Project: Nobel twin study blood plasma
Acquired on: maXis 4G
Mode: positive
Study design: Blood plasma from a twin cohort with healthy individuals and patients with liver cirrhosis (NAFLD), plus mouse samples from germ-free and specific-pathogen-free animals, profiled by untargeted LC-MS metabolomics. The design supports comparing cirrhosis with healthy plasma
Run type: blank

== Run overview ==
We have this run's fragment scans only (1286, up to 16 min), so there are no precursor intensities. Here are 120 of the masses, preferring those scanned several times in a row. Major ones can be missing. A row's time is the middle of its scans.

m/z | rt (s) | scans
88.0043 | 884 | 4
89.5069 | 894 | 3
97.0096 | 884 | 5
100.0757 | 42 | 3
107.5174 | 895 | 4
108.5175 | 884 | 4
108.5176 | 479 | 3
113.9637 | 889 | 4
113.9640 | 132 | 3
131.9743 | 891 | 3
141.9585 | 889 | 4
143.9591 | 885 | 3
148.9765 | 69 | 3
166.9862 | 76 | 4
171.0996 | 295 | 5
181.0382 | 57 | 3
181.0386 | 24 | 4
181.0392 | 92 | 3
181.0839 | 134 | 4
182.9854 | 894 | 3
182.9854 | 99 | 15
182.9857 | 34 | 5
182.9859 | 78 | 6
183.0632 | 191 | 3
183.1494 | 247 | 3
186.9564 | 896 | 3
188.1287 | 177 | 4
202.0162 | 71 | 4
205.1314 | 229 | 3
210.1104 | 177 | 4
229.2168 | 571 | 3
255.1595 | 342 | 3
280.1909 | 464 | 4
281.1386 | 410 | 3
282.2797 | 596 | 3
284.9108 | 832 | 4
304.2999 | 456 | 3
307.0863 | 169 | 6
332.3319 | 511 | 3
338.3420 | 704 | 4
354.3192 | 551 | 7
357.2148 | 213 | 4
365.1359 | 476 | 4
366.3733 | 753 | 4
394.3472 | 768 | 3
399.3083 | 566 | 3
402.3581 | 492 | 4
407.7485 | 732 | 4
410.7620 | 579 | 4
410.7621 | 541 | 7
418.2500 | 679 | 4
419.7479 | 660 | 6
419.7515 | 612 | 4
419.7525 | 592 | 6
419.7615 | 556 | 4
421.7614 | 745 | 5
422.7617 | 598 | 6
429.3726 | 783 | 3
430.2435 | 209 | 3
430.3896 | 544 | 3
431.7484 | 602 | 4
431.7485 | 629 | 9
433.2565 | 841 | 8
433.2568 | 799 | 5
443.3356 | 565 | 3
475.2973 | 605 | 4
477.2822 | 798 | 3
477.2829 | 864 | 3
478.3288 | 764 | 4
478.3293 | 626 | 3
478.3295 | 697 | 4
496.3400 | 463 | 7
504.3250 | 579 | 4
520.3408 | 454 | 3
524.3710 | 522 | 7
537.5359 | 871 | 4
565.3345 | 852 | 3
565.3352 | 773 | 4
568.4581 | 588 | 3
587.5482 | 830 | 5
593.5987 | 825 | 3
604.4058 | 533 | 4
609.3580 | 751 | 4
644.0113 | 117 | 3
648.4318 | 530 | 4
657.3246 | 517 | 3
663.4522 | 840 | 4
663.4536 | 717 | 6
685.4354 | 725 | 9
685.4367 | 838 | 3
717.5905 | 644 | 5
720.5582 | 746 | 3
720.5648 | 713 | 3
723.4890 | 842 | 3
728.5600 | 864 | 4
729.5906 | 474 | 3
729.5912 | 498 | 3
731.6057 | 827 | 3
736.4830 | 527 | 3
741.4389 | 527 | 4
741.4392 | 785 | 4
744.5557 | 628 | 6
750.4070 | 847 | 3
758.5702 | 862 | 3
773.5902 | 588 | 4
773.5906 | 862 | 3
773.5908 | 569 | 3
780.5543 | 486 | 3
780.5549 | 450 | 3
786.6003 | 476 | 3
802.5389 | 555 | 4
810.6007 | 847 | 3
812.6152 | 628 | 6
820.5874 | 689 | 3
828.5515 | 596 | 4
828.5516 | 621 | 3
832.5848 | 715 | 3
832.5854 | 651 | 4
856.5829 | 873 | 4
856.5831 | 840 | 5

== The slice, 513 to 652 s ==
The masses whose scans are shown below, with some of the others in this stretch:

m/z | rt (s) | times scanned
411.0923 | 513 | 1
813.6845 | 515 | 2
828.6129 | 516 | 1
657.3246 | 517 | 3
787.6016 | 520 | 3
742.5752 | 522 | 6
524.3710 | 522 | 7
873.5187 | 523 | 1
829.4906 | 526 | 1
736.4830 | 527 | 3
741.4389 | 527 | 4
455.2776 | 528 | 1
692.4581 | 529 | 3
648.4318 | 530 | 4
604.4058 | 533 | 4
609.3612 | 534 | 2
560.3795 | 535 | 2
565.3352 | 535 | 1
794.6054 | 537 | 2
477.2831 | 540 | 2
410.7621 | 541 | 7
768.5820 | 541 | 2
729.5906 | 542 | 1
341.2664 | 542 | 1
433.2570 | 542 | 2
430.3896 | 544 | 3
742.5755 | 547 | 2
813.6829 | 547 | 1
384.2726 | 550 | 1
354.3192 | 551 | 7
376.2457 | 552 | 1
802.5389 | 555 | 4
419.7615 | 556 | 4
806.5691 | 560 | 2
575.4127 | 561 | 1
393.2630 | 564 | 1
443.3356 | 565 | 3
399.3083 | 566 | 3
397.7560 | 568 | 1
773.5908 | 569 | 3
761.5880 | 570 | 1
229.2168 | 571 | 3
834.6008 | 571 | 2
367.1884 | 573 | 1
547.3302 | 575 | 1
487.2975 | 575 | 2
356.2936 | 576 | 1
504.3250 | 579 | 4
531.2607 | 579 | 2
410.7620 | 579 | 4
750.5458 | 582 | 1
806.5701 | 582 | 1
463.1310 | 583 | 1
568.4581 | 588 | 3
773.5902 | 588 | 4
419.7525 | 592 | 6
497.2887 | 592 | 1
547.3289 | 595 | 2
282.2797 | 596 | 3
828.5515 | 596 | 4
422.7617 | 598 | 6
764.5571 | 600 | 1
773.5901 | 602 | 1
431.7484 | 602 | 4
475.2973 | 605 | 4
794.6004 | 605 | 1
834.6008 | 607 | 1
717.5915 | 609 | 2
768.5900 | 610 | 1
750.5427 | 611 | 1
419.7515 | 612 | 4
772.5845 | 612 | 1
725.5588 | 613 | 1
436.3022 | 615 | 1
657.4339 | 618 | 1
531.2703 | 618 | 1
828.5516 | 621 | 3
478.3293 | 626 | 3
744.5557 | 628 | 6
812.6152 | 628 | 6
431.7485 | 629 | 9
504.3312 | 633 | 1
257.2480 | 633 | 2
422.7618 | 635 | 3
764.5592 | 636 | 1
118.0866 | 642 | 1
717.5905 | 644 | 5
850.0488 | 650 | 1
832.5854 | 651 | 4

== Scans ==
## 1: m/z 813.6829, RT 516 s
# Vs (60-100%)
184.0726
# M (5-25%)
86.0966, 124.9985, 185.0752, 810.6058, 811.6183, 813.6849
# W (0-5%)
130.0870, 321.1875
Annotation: Lipid: SM 42:2;O2 (C47H93N2O6P, [M+H]+). Only the total of carbons and double bonds is known.
Fragment ions: 813.6849 C47H94N2O6P+ precursor | 124.9985 C4HN2O3+ | 86.0966 C5H12N+

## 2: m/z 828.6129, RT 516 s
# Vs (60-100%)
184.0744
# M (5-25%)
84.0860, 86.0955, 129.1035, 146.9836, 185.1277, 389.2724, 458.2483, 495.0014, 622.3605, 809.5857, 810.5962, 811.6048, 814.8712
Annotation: Best ion formula, uncertain: C46H87NO9P+.

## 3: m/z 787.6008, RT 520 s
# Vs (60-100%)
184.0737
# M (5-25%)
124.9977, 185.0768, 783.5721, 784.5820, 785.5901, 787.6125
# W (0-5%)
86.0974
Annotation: Composition C44H85NO8P+; not identified further. (p = 0.97) Likely class: Glycerophospholipids. The selected precursor is its M+1 isotope peak.

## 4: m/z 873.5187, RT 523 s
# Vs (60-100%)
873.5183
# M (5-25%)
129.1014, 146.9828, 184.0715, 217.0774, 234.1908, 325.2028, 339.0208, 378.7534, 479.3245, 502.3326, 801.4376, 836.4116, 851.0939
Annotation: Unassigned.

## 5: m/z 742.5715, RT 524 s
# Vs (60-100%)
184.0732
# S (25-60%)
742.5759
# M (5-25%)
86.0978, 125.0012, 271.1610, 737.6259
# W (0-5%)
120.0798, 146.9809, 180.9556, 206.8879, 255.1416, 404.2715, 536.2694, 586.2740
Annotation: Likely the lipid PC O-34:3 (C42H80NO7P, [M+H]+). (p = 0.72).
Fragment ions: 742.5759 C42H81NO7P+ precursor | 120.0798 C8H10N+

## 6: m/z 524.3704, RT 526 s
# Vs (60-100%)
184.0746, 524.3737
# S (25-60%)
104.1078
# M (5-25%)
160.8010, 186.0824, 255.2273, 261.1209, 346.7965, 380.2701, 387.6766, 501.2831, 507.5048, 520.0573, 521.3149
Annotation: [M+H]+ of LPC 18:0, C26H54NO7P (rule-based lipid annotation). The spectrum gives chain length, not branching or attachment site.
Fragment ions: 524.3737 C26H55NO7P+ precursor | 104.1078 C5H14NO+

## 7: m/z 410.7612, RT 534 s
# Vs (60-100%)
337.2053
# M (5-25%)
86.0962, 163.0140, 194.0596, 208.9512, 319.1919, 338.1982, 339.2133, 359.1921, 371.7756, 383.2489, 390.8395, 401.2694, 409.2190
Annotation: No confident match or formula.

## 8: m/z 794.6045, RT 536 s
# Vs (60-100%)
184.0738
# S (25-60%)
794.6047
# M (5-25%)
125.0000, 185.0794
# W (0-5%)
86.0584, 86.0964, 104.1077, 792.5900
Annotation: ether phosphatidylcholine; PC O-38:5; C46H84NO7P; [M+H]+. Sum composition; the individual chains are not resolved.
Fragment ions: 794.6047 C46H85NO7P+ precursor | 125.0000 C2H6O4P+

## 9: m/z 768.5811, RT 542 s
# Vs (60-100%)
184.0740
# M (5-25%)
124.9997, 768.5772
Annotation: Best ion formula, uncertain: C44H81NO7P+. The selected precursor is its M+2 isotope peak. (p = 0.81)

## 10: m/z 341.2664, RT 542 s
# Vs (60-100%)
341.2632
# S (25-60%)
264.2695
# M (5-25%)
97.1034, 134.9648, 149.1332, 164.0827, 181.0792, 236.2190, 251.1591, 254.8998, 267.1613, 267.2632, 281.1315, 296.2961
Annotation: Unassigned.

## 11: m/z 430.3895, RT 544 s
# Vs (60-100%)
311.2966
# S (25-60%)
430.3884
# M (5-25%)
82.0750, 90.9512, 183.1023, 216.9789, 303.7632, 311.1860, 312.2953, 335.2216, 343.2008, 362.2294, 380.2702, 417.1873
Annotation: Best ion formula, uncertain: C25H52NO4+. A better scan would help confirm this.

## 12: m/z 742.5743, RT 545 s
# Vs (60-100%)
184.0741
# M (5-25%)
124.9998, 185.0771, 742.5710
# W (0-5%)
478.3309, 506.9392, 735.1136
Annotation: Level 3: PC O-34:3 | C42H80NO7P | [M+H]+.
Fragment ions: 742.5710 C42H81NO7P+ precursor | 478.3309 C24H49NO6P+ | 124.9998 C2H6O4P+

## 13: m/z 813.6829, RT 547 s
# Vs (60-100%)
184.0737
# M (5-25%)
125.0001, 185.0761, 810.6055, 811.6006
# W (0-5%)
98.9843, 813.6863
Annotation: [M+H]+ of SM 42:2;O2, C47H93N2O6P (rule-based lipid annotation).
Fragment ions: 813.6863 C47H94N2O6P+ precursor | 125.0001 C2H6O4P+

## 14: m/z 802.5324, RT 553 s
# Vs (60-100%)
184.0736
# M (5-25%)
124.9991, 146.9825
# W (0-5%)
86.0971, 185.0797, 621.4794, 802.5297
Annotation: Best ion formula, uncertain: C44H78NNaO8P+. (p = 0.87).
Fragment ions: 802.5297 C44H78NNaO8P+ precursor | 146.9825 C2H5NaO4P+ | 86.0971 C5H12N+

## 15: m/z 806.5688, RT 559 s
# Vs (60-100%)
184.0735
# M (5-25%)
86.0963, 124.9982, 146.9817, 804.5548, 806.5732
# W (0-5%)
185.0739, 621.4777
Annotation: C46H81NO8P+; most likely C46H80NO8P as [M+H]+. No structure assigned. (p = 0.92). Likely class: Glycerophospholipids.
Fragment ions: 806.5732 C46H81NO8P+ precursor | 86.0963 C5H12N+

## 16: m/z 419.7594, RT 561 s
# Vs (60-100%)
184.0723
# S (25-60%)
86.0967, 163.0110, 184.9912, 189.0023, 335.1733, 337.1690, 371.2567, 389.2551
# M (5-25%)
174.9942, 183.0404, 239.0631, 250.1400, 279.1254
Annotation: Not annotated.

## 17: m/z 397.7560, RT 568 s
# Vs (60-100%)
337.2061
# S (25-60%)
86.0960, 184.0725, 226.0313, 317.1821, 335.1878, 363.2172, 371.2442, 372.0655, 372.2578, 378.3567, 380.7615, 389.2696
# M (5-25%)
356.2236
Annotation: Unknown.

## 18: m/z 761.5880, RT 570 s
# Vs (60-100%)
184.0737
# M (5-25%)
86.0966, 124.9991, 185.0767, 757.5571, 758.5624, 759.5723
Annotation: Likely the lipid PC 34:1 (C42H82NO8P, [M+H]+). The selected precursor is its M+1 isotope peak. (p = 0.87)

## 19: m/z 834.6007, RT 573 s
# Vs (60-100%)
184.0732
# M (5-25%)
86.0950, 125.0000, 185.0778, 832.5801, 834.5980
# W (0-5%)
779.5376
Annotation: Fragments are those of a phosphatidylcholine. Mass fits PC 40:6, C48H84NO8P, as [M+H]+. Only the total of carbons and double bonds is known.
Fragment ions: 834.5980 C48H85NO8P+ precursor | 125.0000 C2H6O4P+

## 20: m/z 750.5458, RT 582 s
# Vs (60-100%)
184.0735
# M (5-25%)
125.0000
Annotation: Best ion formula, uncertain: C43H77NO7P+. (p = 0.82).
Fragment ions: 125.0000 C2H6O4P+

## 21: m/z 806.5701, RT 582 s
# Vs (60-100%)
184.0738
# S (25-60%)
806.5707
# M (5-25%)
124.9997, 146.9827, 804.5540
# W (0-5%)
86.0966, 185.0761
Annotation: C46H81NO8P+; most likely C46H80NO8P as [M+H]+. No structure assigned. (p = 0.94). Likely class: Glycerophospholipids.
Fragment ions: 806.5707 C46H81NO8P+ precursor | 124.9997 C2H6O4P+

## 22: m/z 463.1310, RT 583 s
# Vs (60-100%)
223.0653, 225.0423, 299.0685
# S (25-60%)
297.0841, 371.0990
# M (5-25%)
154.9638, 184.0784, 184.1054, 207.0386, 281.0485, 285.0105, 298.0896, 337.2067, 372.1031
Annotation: Likely siloxane background ion. (p = 0.87)

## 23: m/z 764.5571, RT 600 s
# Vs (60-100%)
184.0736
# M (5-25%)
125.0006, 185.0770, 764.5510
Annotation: ether phosphatidylcholine; PC O-36:6; C44H78NO7P; [M+H]+.
Fragment ions: 764.5510 C44H79NO7P+ precursor | 125.0006 C2H6O4P+

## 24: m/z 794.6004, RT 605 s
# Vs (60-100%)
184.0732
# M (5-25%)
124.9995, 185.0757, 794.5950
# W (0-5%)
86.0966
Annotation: C46H85NO7P+; most likely C46H84NO7P as [M+H]+. No structure assigned. (p = 0.96). Likely class: Glycerophospholipids.
Fragment ions: 124.9995 C2H6O4P+ | 86.0966 C5H12N+

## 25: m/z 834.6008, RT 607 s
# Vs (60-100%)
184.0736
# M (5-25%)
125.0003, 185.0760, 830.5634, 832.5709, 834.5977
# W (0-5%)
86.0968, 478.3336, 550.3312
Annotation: [M+H]+ of PC 40:6, C48H84NO8P. (p = 0.95).
Fragment ions: 834.5977 C48H85NO8P+ precursor | 550.3312 C30H49NO6P+ | 125.0003 C2H6O4P+ | 86.0968 C5H12N+

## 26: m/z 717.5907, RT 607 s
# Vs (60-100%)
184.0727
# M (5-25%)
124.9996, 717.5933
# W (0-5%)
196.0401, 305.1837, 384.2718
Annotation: SM 35:1;O2, C40H81N2O6P, [M+H]+; sphingomyelin by its class-specific fragments.
Fragment ions: 717.5933 C40H82N2O6P+ precursor | 124.9996 C2H6O4P+

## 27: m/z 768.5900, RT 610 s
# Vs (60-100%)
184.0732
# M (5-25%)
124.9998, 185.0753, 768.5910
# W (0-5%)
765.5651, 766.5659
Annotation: [M+H]+ of PC O-36:4, C44H82NO7P (rule-based lipid annotation). Only the total of carbons and double bonds is known.
Fragment ions: 768.5910 C44H83NO7P+ precursor | 124.9998 C2H6O4P+

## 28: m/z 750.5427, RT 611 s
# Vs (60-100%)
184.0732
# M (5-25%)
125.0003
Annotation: Composition C43H77NO7P+; not identified further. (p = 0.97).
Fragment ions: 125.0003 C2H6O4P+

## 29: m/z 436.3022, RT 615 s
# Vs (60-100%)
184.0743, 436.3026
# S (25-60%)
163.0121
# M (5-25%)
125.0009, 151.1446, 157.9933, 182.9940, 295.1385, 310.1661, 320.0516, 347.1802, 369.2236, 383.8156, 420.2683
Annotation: Unknown.

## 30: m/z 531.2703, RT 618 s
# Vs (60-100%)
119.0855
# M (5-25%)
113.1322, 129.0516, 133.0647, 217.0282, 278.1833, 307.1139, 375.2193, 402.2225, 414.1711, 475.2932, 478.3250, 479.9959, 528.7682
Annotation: No confident match or formula.

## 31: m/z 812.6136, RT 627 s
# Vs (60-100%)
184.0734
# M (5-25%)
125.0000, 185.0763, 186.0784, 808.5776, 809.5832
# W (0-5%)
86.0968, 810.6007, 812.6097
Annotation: phosphatidylcholine; PC 38:3; C46H86NO8P; [M+H]+. Only the total of carbons and double bonds is known.
Fragment ions: 812.6097 C46H87NO8P+ precursor | 125.0000 C2H6O4P+

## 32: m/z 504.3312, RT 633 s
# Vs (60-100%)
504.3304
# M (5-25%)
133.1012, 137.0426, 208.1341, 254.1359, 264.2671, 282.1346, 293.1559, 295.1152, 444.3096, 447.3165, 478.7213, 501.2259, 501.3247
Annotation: Losses from the precursor: C2H4O2 to 444.3096.

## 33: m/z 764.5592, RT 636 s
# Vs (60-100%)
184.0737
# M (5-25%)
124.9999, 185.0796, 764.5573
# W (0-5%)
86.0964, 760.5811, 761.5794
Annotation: C44H79NO7P+; most likely C44H78NO7P as [M+H]+. No structure assigned. (p = 0.78).
Fragment ions: 764.5573 C44H79NO7P+ precursor | 124.9999 C2H6O4P+ | 86.0964 C5H12N+

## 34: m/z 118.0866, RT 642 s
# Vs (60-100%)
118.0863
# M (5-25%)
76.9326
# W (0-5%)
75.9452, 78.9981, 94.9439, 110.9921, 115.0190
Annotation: Best ion formula, uncertain: C5H12NO2+.

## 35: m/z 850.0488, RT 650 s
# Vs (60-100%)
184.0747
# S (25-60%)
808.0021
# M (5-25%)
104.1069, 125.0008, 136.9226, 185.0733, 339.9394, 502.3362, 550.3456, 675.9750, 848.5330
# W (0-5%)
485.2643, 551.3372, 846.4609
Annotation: Losses from the precursor: C3H6 to 808.0021.

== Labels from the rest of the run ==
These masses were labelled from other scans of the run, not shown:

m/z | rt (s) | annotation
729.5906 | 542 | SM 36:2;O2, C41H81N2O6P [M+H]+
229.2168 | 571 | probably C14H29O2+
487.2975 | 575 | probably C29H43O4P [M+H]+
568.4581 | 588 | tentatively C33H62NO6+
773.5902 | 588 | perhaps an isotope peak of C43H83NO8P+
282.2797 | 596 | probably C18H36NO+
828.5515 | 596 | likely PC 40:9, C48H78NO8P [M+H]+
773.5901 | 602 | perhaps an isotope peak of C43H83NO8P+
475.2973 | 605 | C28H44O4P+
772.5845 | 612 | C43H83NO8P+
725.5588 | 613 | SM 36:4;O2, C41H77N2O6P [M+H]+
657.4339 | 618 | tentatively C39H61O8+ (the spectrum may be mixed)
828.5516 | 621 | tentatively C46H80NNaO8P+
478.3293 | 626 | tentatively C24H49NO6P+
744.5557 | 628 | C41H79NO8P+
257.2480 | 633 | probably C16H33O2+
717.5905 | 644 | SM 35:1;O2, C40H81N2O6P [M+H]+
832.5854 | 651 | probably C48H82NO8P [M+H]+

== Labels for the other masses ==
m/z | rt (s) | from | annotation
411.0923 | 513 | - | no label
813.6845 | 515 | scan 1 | SM 42:2;O2, C47H93N2O6P [M+H]+
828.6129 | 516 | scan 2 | tentatively C46H87NO9P+
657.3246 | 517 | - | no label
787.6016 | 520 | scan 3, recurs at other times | perhaps an isotope peak of C44H85NO8P+ (perhaps background, or a peak's tail)
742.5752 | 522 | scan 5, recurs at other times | likely PC O-34:3, C42H80NO7P [M+H]+ (perhaps background, or a peak's tail)
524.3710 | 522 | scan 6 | LPC 18:0, C26H54NO7P [M+H]+
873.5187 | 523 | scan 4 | no label
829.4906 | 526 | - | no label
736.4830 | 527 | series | probably an ethoxylated polymer, in a series with steps of C2H4O
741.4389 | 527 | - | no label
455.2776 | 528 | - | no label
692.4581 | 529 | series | probably an ethoxylated polymer, in a series with steps of C2H4O
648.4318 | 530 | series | probably an ethoxylated polymer, in a series with steps of C2H4O
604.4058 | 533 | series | probably an ethoxylated polymer, in a series with steps of C2H4O
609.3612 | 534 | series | probably an ethoxylated polymer, in a series with steps of C2H4O
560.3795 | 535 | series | probably an ethoxylated polymer, in a series with steps of C2H4O
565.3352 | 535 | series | probably an ethoxylated polymer, in a series with steps of C2H4O
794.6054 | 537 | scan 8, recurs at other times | PC O-38:5, C46H84NO7P [M+H]+ (perhaps background, or a peak's tail)
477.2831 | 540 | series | probably an ethoxylated polymer, in a series with steps of C2H4O
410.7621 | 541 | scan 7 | no label
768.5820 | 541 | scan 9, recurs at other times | perhaps an isotope peak of C44H81NO7P+ (perhaps background, or a peak's tail)
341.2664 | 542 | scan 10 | no label
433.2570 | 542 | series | probably an ethoxylated polymer, in a series with steps of C2H4O
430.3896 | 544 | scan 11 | tentatively C25H52NO4+
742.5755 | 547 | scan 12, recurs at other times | PC O-34:3, C42H80NO7P [M+H]+ (perhaps background, or a peak's tail)
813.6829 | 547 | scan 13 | SM 42:2;O2, C47H93N2O6P [M+H]+
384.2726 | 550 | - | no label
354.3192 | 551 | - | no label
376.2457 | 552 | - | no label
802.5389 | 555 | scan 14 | tentatively C44H78NNaO8P+
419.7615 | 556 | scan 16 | no label
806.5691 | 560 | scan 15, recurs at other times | probably C46H80NO8P [M+H]+ (perhaps background, or a peak's tail)
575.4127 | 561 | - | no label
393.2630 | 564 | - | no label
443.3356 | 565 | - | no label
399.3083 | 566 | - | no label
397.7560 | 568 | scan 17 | no label
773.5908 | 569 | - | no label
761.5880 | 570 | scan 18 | perhaps an isotope peak of C42H83NO8P+
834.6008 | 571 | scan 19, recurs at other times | PC 40:6, C48H84NO8P [M+H]+ (perhaps background, or a peak's tail)
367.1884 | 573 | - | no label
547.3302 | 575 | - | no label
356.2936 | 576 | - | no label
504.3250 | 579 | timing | probably [M+NH4]+ of the molecule that gives 487.2975 (C29H43O4P)
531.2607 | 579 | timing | probably [M+2Na-H]+ of the molecule that gives 487.2975 (C29H43O4P)
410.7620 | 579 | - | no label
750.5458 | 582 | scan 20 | tentatively C43H77NO7P+
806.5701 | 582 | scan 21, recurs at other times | probably C46H80NO8P [M+H]+ (perhaps background, or a peak's tail)
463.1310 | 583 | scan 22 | probably a siloxane background ion
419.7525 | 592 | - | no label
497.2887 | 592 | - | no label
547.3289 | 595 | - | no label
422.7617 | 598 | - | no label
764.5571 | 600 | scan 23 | PC O-36:6, C44H78NO7P [M+H]+
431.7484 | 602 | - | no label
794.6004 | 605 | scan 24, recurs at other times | probably C46H84NO7P [M+H]+ (perhaps background, or a peak's tail)
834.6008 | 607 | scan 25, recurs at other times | PC 40:6, C48H84NO8P [M+H]+ (perhaps background, or a peak's tail)
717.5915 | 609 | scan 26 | SM 35:1;O2, C40H81N2O6P [M+H]+
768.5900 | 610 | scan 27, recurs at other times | PC O-36:4, C44H82NO7P [M+H]+ (perhaps background, or a peak's tail)
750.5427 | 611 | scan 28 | C43H77NO7P+
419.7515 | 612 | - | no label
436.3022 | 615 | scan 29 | no label
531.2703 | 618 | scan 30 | no label
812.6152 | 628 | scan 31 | PC 38:3, C46H86NO8P [M+H]+
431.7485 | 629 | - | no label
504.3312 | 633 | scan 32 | no label
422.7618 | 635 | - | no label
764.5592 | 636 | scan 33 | probably C44H78NO7P [M+H]+
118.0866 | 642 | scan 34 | tentatively C5H12NO2+
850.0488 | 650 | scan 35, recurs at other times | no label (perhaps background, or a peak's tail)

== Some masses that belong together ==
- At 575 s, 3 masses probably come from one molecule, C29H43O4P: 487.2975 [M+H]+, 504.3250 [M+NH4]+ and 531.2607 [M+2Na-H]+.